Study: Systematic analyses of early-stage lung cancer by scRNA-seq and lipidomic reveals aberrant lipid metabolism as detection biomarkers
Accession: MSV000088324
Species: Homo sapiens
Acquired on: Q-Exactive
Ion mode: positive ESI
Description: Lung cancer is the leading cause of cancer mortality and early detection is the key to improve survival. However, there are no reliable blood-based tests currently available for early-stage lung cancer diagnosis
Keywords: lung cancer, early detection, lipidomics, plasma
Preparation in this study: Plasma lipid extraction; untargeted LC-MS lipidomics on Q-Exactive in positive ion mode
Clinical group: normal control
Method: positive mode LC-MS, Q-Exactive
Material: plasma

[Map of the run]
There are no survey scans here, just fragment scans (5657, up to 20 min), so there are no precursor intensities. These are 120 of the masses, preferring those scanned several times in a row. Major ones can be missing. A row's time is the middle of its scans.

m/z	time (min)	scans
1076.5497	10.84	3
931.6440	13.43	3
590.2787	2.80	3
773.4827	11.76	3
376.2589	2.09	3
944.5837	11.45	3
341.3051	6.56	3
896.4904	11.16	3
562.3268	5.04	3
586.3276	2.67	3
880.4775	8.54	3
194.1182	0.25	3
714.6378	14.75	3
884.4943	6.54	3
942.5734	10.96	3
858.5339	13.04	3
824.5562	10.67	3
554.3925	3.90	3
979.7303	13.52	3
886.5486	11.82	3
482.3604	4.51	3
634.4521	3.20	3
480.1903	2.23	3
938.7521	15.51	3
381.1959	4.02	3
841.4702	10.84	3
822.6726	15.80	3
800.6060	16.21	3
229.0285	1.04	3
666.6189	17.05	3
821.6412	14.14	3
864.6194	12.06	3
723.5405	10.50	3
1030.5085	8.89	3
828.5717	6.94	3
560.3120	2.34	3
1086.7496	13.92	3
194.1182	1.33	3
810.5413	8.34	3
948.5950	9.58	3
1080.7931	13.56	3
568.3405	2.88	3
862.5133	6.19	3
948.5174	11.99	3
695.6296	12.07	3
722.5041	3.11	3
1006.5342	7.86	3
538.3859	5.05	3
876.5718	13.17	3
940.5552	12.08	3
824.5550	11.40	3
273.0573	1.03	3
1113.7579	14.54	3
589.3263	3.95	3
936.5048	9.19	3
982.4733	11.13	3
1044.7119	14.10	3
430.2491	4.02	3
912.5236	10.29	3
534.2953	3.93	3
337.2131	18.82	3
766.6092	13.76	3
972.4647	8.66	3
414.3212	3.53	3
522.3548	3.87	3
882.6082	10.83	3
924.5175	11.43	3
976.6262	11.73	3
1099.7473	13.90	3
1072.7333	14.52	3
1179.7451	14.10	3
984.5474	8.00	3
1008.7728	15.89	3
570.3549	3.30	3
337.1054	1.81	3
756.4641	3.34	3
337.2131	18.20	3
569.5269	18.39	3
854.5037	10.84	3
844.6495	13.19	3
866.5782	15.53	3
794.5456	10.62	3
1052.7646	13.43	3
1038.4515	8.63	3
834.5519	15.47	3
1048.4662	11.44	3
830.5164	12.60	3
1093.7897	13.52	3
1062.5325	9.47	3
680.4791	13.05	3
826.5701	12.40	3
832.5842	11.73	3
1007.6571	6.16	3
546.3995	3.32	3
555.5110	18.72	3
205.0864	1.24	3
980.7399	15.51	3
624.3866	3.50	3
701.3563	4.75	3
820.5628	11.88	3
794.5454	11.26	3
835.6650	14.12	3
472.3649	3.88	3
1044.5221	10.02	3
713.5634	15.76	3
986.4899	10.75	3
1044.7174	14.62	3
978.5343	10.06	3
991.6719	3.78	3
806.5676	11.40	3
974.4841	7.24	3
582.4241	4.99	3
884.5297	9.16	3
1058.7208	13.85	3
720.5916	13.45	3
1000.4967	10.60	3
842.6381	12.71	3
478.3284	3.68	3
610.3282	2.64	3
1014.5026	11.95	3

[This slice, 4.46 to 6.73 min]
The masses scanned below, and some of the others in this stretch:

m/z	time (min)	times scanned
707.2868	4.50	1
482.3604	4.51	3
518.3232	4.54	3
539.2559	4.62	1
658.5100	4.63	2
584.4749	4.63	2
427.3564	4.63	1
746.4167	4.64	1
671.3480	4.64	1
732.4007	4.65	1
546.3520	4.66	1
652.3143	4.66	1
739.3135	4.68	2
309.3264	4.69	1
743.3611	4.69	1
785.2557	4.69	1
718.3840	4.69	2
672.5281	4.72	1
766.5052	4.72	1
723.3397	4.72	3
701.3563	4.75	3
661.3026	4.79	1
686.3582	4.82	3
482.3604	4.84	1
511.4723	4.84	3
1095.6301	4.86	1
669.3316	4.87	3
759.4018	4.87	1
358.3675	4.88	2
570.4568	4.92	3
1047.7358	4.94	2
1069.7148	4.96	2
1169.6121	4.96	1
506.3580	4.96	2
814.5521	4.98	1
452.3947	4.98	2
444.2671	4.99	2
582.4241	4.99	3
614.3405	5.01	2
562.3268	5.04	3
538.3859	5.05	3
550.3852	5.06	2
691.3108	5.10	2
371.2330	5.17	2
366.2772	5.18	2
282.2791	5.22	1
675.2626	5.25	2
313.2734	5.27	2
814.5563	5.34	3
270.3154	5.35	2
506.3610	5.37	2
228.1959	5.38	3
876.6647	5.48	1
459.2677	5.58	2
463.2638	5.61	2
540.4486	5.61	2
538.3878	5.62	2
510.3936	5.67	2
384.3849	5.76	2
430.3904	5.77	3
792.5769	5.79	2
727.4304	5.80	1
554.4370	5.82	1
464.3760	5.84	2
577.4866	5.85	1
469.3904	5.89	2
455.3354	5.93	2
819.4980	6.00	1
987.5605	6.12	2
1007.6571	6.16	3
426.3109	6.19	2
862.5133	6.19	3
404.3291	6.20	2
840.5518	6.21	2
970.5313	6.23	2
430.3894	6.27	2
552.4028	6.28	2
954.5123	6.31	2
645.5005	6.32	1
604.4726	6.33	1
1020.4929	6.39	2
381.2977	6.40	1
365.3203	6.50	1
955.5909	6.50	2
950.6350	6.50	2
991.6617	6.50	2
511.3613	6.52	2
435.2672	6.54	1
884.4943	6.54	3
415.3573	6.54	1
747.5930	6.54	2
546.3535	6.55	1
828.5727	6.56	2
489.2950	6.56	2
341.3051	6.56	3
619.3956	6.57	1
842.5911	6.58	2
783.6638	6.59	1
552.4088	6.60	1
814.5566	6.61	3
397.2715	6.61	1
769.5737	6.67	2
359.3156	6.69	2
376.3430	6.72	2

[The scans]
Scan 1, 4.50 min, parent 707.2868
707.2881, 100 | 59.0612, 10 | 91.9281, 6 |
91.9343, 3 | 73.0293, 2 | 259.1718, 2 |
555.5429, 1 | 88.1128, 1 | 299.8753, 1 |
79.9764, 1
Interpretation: Ion formula probably C34H54KO9P2+. This ion alone may not settle the call.

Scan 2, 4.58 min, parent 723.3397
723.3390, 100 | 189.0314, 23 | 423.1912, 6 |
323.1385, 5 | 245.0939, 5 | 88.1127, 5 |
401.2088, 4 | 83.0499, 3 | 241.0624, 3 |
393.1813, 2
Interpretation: C35H58NaO10P2+; most likely C35H58O10P2 as [M+Na]+. No structure assigned. This ion alone may not settle the call.
Assigned peaks: 83.0499 C5H7O+; 723.3390 precursor

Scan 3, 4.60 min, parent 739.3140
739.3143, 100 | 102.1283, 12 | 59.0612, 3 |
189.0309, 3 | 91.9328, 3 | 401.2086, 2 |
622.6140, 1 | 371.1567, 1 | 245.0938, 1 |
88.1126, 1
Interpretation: Comes out with scan 2, and together they fit one molecule, C35H58O10P2, as [M+Na]+ there and [M+K]+ here. The ion is then C35H58KO10P2+.

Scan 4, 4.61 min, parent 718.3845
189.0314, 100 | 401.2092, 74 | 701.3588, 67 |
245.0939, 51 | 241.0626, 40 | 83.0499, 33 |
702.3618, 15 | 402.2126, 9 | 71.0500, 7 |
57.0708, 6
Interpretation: Elutes with scan 2, and the two masses fit one molecule, C35H58O10P2, as [M+Na]+ there and [M+NH4]+ here. So this ion is probably C35H62NO10P2+.
Assigned peaks: 57.0708 C4H9+; 71.0500 C4H7O+; 83.0499 C5H7O+; 189.0314 C7H10O4P+; 241.0626 C11H14O4P+; 245.0939 C11H18O4P+; 401.2092 C20H34O6P+; 701.3588 C35H59O10P2+ (loss of NH3)
Possible structures for C35H58O10P2 [M+NH4]+ (probability): COP(=O)(OCC(CO)(CO)COP(=O)(OC)Oc1ccc(C(C)(C)C)cc1C(C)(C)C)Oc1ccc(C(C)(C)C)cc1C(C)(C)C (in silico) (0.13); other (0.87)

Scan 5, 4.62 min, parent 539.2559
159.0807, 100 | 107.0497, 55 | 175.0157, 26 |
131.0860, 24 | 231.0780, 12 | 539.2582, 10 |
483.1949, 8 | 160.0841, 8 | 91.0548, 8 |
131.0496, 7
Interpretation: Ion formula probably C24H46KNaO7P+. This ion alone may not settle the call.
Assigned peaks: 91.0548 C7H7+; 107.0497 C7H7O+; 131.0496 C9H7O+; 131.0860 C10H11+; 159.0807 C11H11O+; 539.2582 precursor

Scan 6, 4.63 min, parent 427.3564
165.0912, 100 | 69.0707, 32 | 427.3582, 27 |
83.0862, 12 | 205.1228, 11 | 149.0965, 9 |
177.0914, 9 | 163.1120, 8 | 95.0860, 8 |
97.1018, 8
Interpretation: [M+H]+ of C29H46O2; a weak lead is CC(C)=CCCC(C)=CCCC(C)CCCC1(C)CCc2c(C)c(O)c(C)c(C)c2O1 or something close to it. Likely class: Prenol lipids.
Assigned peaks: 69.0707 C5H9+; 83.0862 C6H11+; 95.0860 C7H11+; 97.1018 C7H13+; 149.0965 C10H13O+; 163.1120 C11H15O+; 165.0912 C10H13O2+; 177.0914 C11H13O2+; 205.1228 C13H17O2+; 427.3582 precursor
Possible structures for C29H46O2 [M+H]+ (probability): CC(C)=CCCC(C)=CCCC(C)CCCC1(C)CCc2c(C)c(O)c(C)c(C)c2O1 (0.42); other (0.58)

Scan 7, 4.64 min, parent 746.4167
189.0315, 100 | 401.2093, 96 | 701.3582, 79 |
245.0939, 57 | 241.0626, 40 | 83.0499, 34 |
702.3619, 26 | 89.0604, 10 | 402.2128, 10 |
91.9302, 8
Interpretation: Neutral losses: C2H7N to 701.3582. Small ions: 89.0604 C4H9O2+. No formula scored well. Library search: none.

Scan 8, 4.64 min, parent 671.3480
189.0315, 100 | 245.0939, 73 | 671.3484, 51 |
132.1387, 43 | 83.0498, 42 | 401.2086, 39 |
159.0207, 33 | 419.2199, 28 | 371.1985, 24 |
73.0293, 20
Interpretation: Small ions: 132.1387 C7H18NO+, 73.0293 C3H5O2+. Candidate ion formulas, none certain: C41H48N2NaO5+, score 0.09. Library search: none.

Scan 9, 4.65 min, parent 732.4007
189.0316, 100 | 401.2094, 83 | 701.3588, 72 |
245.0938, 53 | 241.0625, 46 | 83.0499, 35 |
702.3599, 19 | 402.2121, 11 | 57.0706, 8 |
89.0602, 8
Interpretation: Neutral losses: CH5N to 701.3588. Small ions: 89.0602 C4H9O2+, 57.0706 C4H9+. No formula scored well. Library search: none.

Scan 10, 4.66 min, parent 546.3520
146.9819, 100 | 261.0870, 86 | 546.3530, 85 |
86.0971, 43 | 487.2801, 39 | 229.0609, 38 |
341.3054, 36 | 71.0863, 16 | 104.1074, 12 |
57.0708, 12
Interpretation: C26H54NNaO7P+; most likely C26H54NO7P as [M+Na]+. No structure assigned. Likely class: Glycerophospholipids.
Assigned peaks: 57.0708 C4H9+; 71.0863 C5H11+; 86.0971 C5H12N+; 104.1074 C5H14NO+; 146.9819 C2H5NaO4P+; 229.0609 C8H15NaO4P+; 261.0870 C9H19NaO5P+; 341.3054 C21H41O3+; 487.2801 C23H45NaO7P+ (loss of C3H9N); 546.3530 precursor

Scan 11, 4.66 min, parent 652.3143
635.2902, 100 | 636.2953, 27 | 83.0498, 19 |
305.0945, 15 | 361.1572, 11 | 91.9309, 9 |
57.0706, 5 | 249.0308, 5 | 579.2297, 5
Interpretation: Neutral losses: NH3 to 635.2902. Small ions: 57.0706 C4H9+. Candidate ion formulas, none certain: C42H42N3O4+, score 0.16. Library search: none.

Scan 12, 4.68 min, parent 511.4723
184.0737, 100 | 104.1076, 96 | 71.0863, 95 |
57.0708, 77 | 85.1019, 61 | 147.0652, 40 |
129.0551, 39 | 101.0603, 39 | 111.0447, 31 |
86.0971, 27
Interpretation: Small ions: 104.1076 C5H14NO+, 86.0971 C5H12N+, 85.1019 C6H13+, 71.0863 C5H11+, 57.0708 C4H9+. Possible markers: 104.1076 (choline). No formula scored well. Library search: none.

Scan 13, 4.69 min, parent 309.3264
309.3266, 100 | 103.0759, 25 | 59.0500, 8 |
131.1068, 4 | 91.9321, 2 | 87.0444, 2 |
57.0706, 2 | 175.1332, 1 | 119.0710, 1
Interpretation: Small ions: 87.0444 C4H7O2+, 59.0500 C3H7O+, 57.0706 C4H9+. No formula scored well. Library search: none.

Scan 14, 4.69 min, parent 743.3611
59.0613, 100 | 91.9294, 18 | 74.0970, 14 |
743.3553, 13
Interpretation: Small ions: 74.0970 C4H12N+, 59.0613 C2H7N2+. No formula scored well. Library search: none.

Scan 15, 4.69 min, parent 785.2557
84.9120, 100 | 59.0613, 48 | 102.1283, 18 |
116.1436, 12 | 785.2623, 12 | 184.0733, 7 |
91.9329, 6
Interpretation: Small ions: 116.1436 C7H18N+, 102.1283 C6H16N+, 59.0613 C2H7N2+. No formula scored well. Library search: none.

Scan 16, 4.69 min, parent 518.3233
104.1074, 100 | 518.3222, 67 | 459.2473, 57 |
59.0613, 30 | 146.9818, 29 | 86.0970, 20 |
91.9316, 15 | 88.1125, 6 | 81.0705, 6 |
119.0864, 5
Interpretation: Tentatively the lipid LPC 16:0 (C24H50NO7P, [M+Na]+).
Assigned peaks: 81.0705 C6H9+; 86.0970 C5H12N+; 88.1125 C5H14N+; 104.1074 C5H14NO+; 119.0864 C9H11+; 146.9818 C2H5NaO4P+; 459.2473 C21H41NaO7P+ (loss of C3H9N); 518.3222 precursor

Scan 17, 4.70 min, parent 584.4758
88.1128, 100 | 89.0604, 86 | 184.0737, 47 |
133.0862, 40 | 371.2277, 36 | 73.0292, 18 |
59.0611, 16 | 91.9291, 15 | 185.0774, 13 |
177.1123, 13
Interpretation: Small ions: 89.0604 C4H9O2+, 88.1128 C5H14N+, 73.0292 C3H5O2+, 59.0611 C2H7N2+. Possible markers: 89.0604 (polyethylene glycol unit). No formula scored well. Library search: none.

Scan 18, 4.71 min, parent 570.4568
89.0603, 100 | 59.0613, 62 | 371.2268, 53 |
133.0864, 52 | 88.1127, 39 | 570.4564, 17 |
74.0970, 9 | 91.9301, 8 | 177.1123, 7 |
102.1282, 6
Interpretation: Ion formula probably C29H64NO9+. This spectrum alone may not be enough to confirm it.
Assigned peaks: 89.0603 C4H9O2+; 133.0864 C6H13O3+; 177.1123 C8H17O4+; 371.2268 C16H35O9+; 570.4564 precursor

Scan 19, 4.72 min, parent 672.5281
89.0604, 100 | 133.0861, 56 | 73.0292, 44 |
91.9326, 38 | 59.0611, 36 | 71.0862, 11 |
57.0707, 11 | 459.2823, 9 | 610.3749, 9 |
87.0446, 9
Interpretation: Ion formula probably C34H74NO11+. This scan alone may not settle the call.
Assigned peaks: 57.0707 C4H9+; 71.0862 C5H11+; 73.0292 C3H5O2+; 87.0446 C4H7O2+; 89.0604 C4H9O2+; 133.0861 C6H13O3+; 459.2823 C20H43O11+
Possible structures for C34H70O11 [M+NH4]+ (probability): CCCCCCCCCCCCCCOCCOCCOCCOCCOCCOCCOCCOCCOCCOCCO (0.25); CCCCCCCCOCCOCCOCCOCCOCCOCCOCCOCCOCCOCCOCCCCCC (0.09); other (0.66)

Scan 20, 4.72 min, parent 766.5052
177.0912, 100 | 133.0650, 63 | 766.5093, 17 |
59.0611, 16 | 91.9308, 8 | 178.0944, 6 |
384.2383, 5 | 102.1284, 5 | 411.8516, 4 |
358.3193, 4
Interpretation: Small ions: 102.1284 C6H16N+, 59.0611 C2H7N2+. No formula scored well. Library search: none.

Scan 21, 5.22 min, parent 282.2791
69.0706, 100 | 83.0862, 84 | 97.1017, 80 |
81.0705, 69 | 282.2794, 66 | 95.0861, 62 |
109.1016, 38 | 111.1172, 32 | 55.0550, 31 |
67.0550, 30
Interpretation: Ion formula C18H36NO+; adduct and structure open.
Assigned peaks: 55.0550 C4H7+; 67.0550 C5H7+; 69.0706 C5H9+; 81.0705 C6H9+; 83.0862 C6H11+; 95.0861 C7H11+; 97.1017 C7H13+; 109.1016 C8H13+; 111.1172 C8H15+; 282.2794 precursor

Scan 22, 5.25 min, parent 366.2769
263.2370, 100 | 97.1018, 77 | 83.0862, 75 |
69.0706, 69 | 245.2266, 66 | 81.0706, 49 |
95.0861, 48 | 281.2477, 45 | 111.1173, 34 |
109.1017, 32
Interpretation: C19H41ClNO3+; most likely C19H37ClO3 as [M+NH4]+. No structure assigned. This ion alone may not settle the call.
Assigned peaks: 69.0706 C5H9+; 81.0706 C6H9+; 83.0862 C6H11+; 95.0861 C7H11+; 97.1018 C7H13+; 109.1017 C8H13+; 111.1173 C8H15+

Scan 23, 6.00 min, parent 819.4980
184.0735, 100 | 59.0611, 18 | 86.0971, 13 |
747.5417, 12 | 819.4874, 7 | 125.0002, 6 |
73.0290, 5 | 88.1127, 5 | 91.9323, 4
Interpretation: Small ions: 86.0971 C5H12N+, 59.0611 C2H7N2+. No formula scored well. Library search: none.

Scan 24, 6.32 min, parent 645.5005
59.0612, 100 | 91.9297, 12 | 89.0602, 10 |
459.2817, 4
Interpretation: Small ions: 89.0602 C4H9O2+, 59.0612 C2H7N2+. No formula scored well. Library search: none.

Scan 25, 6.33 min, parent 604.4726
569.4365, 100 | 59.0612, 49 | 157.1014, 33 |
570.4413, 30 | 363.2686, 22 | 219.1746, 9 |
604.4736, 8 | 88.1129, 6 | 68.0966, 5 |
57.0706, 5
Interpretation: Neutral losses: H2O + NH3 to 569.4365. Small ions: 88.1129 C5H14N+, 59.0612 C2H7N2+. No formula scored well. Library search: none.

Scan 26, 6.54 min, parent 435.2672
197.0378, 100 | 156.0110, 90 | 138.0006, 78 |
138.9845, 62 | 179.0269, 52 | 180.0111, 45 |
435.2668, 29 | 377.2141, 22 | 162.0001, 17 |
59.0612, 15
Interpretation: Small ions: 59.0612 C2H7N2+. Candidate ion formulas, none certain: C24H39N2O3S+, score 0.30. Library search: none.

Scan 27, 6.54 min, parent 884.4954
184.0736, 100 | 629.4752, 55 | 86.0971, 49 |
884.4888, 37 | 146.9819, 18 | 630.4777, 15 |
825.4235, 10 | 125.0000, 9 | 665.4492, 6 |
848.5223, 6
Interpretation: Small ions: 86.0971 C5H12N+. No formula scored well. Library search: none.

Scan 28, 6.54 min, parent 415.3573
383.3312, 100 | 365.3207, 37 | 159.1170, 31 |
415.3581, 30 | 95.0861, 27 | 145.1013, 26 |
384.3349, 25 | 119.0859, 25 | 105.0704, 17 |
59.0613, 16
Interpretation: Ion formula C28H47O2+; adduct and structure open. Likely class: Steroids and steroid derivatives.
Assigned peaks: 95.0861 C7H11+; 105.0704 C8H9+; 119.0859 C9H11+; 145.1013 C11H13+; 159.1170 C12H15+; 365.3207 C27H41+; 383.3312 C27H43O+ (loss of CH4O); 415.3581 precursor

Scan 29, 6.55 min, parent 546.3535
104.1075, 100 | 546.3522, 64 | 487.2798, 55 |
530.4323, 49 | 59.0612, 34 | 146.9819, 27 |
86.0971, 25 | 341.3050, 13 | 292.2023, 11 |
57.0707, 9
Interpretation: Tentatively the lipid LPC 18:0 (C26H54NO7P, [M+Na]+).
Assigned peaks: 57.0707 C4H9+; 86.0971 C5H12N+; 104.1075 C5H14NO+; 146.9819 C2H5NaO4P+; 341.3050 C21H41O3+; 487.2798 C23H45NaO7P+ (loss of C3H9N); 546.3522 precursor

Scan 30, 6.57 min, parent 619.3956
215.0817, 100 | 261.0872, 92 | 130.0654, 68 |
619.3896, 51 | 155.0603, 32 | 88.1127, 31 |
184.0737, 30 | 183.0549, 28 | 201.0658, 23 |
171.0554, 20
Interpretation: Small ions: 130.0654 C9H8N+, 88.1127 C5H14N+. Possible markers: 130.0654 (indole methylene). No formula scored well. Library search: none.

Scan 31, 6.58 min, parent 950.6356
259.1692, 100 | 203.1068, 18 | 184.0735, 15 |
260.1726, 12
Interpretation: Ion formula probably C56H88NO11+.
Assigned peaks: 203.1068 C13H15O2+; 259.1692 C17H23O2+

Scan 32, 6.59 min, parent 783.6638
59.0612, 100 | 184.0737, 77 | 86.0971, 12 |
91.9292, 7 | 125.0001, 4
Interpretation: Small ions: 86.0971 C5H12N+, 59.0612 C2H7N2+. No formula scored well. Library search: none.

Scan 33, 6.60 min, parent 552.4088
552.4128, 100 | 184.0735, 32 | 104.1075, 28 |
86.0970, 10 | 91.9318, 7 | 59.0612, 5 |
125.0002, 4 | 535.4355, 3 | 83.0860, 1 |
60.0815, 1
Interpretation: Small ions: 104.1075 C5H14NO+, 86.0970 C5H12N+, 59.0612 C2H7N2+. Possible markers: 104.1075 (choline). No formula scored well. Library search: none.

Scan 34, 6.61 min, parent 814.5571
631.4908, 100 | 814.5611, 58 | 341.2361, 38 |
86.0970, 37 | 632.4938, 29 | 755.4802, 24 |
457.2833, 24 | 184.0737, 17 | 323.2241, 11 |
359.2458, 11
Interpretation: Tentatively the lipid PC 34:1;O2 (C42H82NO10P, [M+Na]+).
Assigned peaks: 86.0970 C5H12N+; 323.2241 C19H31O4+; 755.4802 C39H73NaO10P+ (loss of C3H9N); 814.5611 precursor

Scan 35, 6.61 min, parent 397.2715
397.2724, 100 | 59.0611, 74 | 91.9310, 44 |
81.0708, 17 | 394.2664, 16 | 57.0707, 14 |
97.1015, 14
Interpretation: Ion formula C21H42KO4+; adduct and structure open. This ion alone may not settle the call.

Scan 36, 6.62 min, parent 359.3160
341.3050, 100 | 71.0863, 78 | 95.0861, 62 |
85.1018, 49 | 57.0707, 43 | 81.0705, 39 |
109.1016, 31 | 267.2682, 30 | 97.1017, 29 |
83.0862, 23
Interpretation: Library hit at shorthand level: MG 18:0 | C21H42O4 | [M+H]+. The spectrum gives chain length, not branching or attachment site. Class: monoacylglycerol.
Assigned peaks: 57.0707 C4H9+; 71.0863 C5H11+; 81.0705 C6H9+; 83.0862 C6H11+; 85.1018 C6H13+; 95.0861 C7H11+; 97.1017 C7H13+; 109.1016 C8H13+; 267.2682 C18H35O+ (loss of C3H8O3); 341.3050 C21H41O3+ (loss of H2O)

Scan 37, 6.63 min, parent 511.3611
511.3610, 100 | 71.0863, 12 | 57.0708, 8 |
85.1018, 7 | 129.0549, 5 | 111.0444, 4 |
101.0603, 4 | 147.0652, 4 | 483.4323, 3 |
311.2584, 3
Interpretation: Small ions: 85.1018 C6H13+, 71.0863 C5H11+, 57.0708 C4H9+. No formula scored well. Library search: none.

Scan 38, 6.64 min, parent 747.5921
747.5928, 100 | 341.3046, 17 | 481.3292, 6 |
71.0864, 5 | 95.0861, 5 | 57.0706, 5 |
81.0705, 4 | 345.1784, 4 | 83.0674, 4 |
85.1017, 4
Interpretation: Ion formula probably C42H84O8P+. This scan alone may not settle the call.
Assigned peaks: 57.0706 C4H9+; 71.0864 C5H11+; 81.0705 C6H9+; 85.1017 C6H13+; 95.0861 C7H11+; 341.3046 C21H41O3+; 481.3292 C24H50O7P+; 747.5928 precursor
Possible structures for C42H83O8P [M+H]+ (probability): CCCCCCCCCCCCCCCCCC(=O)OCC(COP(=O)(O)OCCC)OC(=O)CCCCCCCCCCCCCCCCC (0.07); CCCCCCCCCCCCCCCCCCCC(=O)OC(COC(=O)CCCCCCCCCCCCCCCCC)COP(=O)(O)OC (0.03); other (0.90)

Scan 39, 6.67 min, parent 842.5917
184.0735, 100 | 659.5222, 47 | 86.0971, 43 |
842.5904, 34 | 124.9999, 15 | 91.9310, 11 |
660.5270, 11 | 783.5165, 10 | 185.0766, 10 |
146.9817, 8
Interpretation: Small ions: 86.0971 C5H12N+. No formula scored well. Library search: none.

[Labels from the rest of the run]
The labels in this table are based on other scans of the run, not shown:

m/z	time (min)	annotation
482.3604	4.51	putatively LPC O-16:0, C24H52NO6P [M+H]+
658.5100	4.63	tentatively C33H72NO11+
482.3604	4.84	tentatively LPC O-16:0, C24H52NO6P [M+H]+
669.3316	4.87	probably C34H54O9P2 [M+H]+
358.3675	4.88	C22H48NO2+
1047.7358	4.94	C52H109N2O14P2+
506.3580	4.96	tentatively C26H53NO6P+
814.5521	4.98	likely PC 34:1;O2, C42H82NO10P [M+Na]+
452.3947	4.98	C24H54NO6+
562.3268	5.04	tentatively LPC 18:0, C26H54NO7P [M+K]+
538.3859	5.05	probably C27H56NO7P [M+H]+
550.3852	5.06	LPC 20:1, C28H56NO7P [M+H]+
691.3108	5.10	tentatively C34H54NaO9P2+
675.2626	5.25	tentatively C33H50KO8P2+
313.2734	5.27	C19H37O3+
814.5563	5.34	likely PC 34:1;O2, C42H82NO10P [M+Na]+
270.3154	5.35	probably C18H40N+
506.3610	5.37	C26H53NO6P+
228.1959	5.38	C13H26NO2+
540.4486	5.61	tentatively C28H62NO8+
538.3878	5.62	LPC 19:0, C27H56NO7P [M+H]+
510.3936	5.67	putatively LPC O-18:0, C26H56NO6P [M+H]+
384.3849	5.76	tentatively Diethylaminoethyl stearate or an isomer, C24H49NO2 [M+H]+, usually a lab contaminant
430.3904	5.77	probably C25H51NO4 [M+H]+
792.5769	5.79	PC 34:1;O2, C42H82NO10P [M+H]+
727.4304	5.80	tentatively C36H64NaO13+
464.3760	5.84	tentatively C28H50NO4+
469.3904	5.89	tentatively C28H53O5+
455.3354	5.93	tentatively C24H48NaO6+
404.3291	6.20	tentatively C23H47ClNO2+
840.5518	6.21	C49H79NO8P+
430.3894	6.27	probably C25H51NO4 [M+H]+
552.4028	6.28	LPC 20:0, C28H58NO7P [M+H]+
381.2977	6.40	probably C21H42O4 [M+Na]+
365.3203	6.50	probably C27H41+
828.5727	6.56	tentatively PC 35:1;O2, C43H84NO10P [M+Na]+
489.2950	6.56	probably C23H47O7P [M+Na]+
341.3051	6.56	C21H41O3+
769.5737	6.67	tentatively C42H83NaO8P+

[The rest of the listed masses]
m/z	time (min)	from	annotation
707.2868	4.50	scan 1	tentatively C34H54KO9P2+
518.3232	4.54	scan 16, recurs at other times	tentatively LPC 16:0, C24H50NO7P [M+Na]+ (perhaps background, or a peak's tail)
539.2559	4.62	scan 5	tentatively C24H46KNaO7P+
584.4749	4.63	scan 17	no label
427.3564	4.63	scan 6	tentatively CC(C)=CCCC(C)=CCCC(C)CCCC1(C)CCc2c(C)c(O)c(C)c(C)c2O1 or an isomer, C29H46O2 [M+H]+
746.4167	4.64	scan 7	no label
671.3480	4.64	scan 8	no label
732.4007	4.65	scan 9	no label
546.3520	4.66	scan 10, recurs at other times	probably C26H54NO7P [M+Na]+ (perhaps background, or a peak's tail)
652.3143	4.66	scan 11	no label
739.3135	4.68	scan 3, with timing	probably [M+K]+ of the molecule that gives 718.3840 (C35H58O10P2)
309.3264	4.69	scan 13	no label
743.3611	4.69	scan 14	no label
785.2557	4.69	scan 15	no label
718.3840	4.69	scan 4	probably C35H58O10P2 [M+NH4]+
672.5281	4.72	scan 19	tentatively C34H74NO11+
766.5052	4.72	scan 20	no label
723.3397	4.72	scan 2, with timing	probably [M+Na]+ of the molecule that gives 718.3840 (C35H58O10P2)
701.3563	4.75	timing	probably [M+H]+ of the molecule that gives 718.3840 (C35H58O10P2)
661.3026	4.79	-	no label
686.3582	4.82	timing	probably [M+NH4]+ of the molecule that gives 669.3316 (C34H54O9P2)
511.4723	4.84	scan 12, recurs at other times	no label (perhaps background, or a peak's tail)
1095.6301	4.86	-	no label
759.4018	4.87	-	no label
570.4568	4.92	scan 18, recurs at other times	tentatively C29H64NO9+ (perhaps background, or a peak's tail)
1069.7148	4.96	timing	probably [2M+Na]+ of the molecule that gives 562.3268 (tentatively LPC 18:0)
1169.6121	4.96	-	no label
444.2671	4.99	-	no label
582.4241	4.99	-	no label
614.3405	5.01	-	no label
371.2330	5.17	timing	probably [M+Na]+ of the molecule that gives 366.2772 (C19H37ClO3)
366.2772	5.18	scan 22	probably C19H37ClO3 [M+NH4]+
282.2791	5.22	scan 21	C18H36NO+
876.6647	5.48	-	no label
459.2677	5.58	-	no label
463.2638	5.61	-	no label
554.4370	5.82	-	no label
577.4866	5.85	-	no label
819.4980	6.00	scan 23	no label
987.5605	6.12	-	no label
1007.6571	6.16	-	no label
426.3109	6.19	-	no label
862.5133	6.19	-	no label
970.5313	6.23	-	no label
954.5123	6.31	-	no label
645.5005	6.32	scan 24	no label
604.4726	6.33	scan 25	no label
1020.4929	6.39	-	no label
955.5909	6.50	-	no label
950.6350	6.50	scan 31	tentatively C56H88NO11+
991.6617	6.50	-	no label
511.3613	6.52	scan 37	no label
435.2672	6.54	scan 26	no label
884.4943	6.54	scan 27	no label
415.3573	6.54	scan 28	C28H47O2+
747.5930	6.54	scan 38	tentatively C42H84O8P+
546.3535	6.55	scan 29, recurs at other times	tentatively LPC 18:0, C26H54NO7P [M+Na]+ (perhaps background, or a peak's tail)
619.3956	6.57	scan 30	no label
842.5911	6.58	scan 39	no label
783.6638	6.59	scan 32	no label
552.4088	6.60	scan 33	no label
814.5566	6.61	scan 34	tentatively PC 34:1;O2, C42H82NO10P [M+Na]+
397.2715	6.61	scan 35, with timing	probably [M+K]+ of the molecule that gives 359.3156 (putatively MG 18:0)
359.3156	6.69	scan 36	putatively MG 18:0, C21H42O4 [M+H]+
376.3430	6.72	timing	probably [M+NH4]+ of the molecule that gives 359.3156 (putatively MG 18:0)

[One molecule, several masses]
- At 4.69 min, 4 masses probably come from one molecule, C35H58O10P2: 718.3840 [M+NH4]+, 701.3563 [M+H]+, 723.3397 [M+Na]+ and 739.3135 [M+K]+.
- At 4.87 min, 2 masses probably come from one molecule, C34H54O9P2: 669.3316 [M+H]+ and 686.3582 [M+NH4]+.
- At 5.04 min, 2 masses probably come from one molecule, tentatively LPC 18:0 (C26H54NO7P): 562.3268 [M+K]+ and 1069.7148 [2M+Na]+.
- At 5.18 min, 2 masses probably come from one molecule, C19H37ClO3: 366.2772 [M+NH4]+ and 371.2330 [M+Na]+.
- At 6.69 min, 3 masses probably come from one molecule, putatively MG 18:0 (C21H42O4): 359.3156 [M+H]+, 376.3430 [M+NH4]+ and 397.2715 [M+K]+.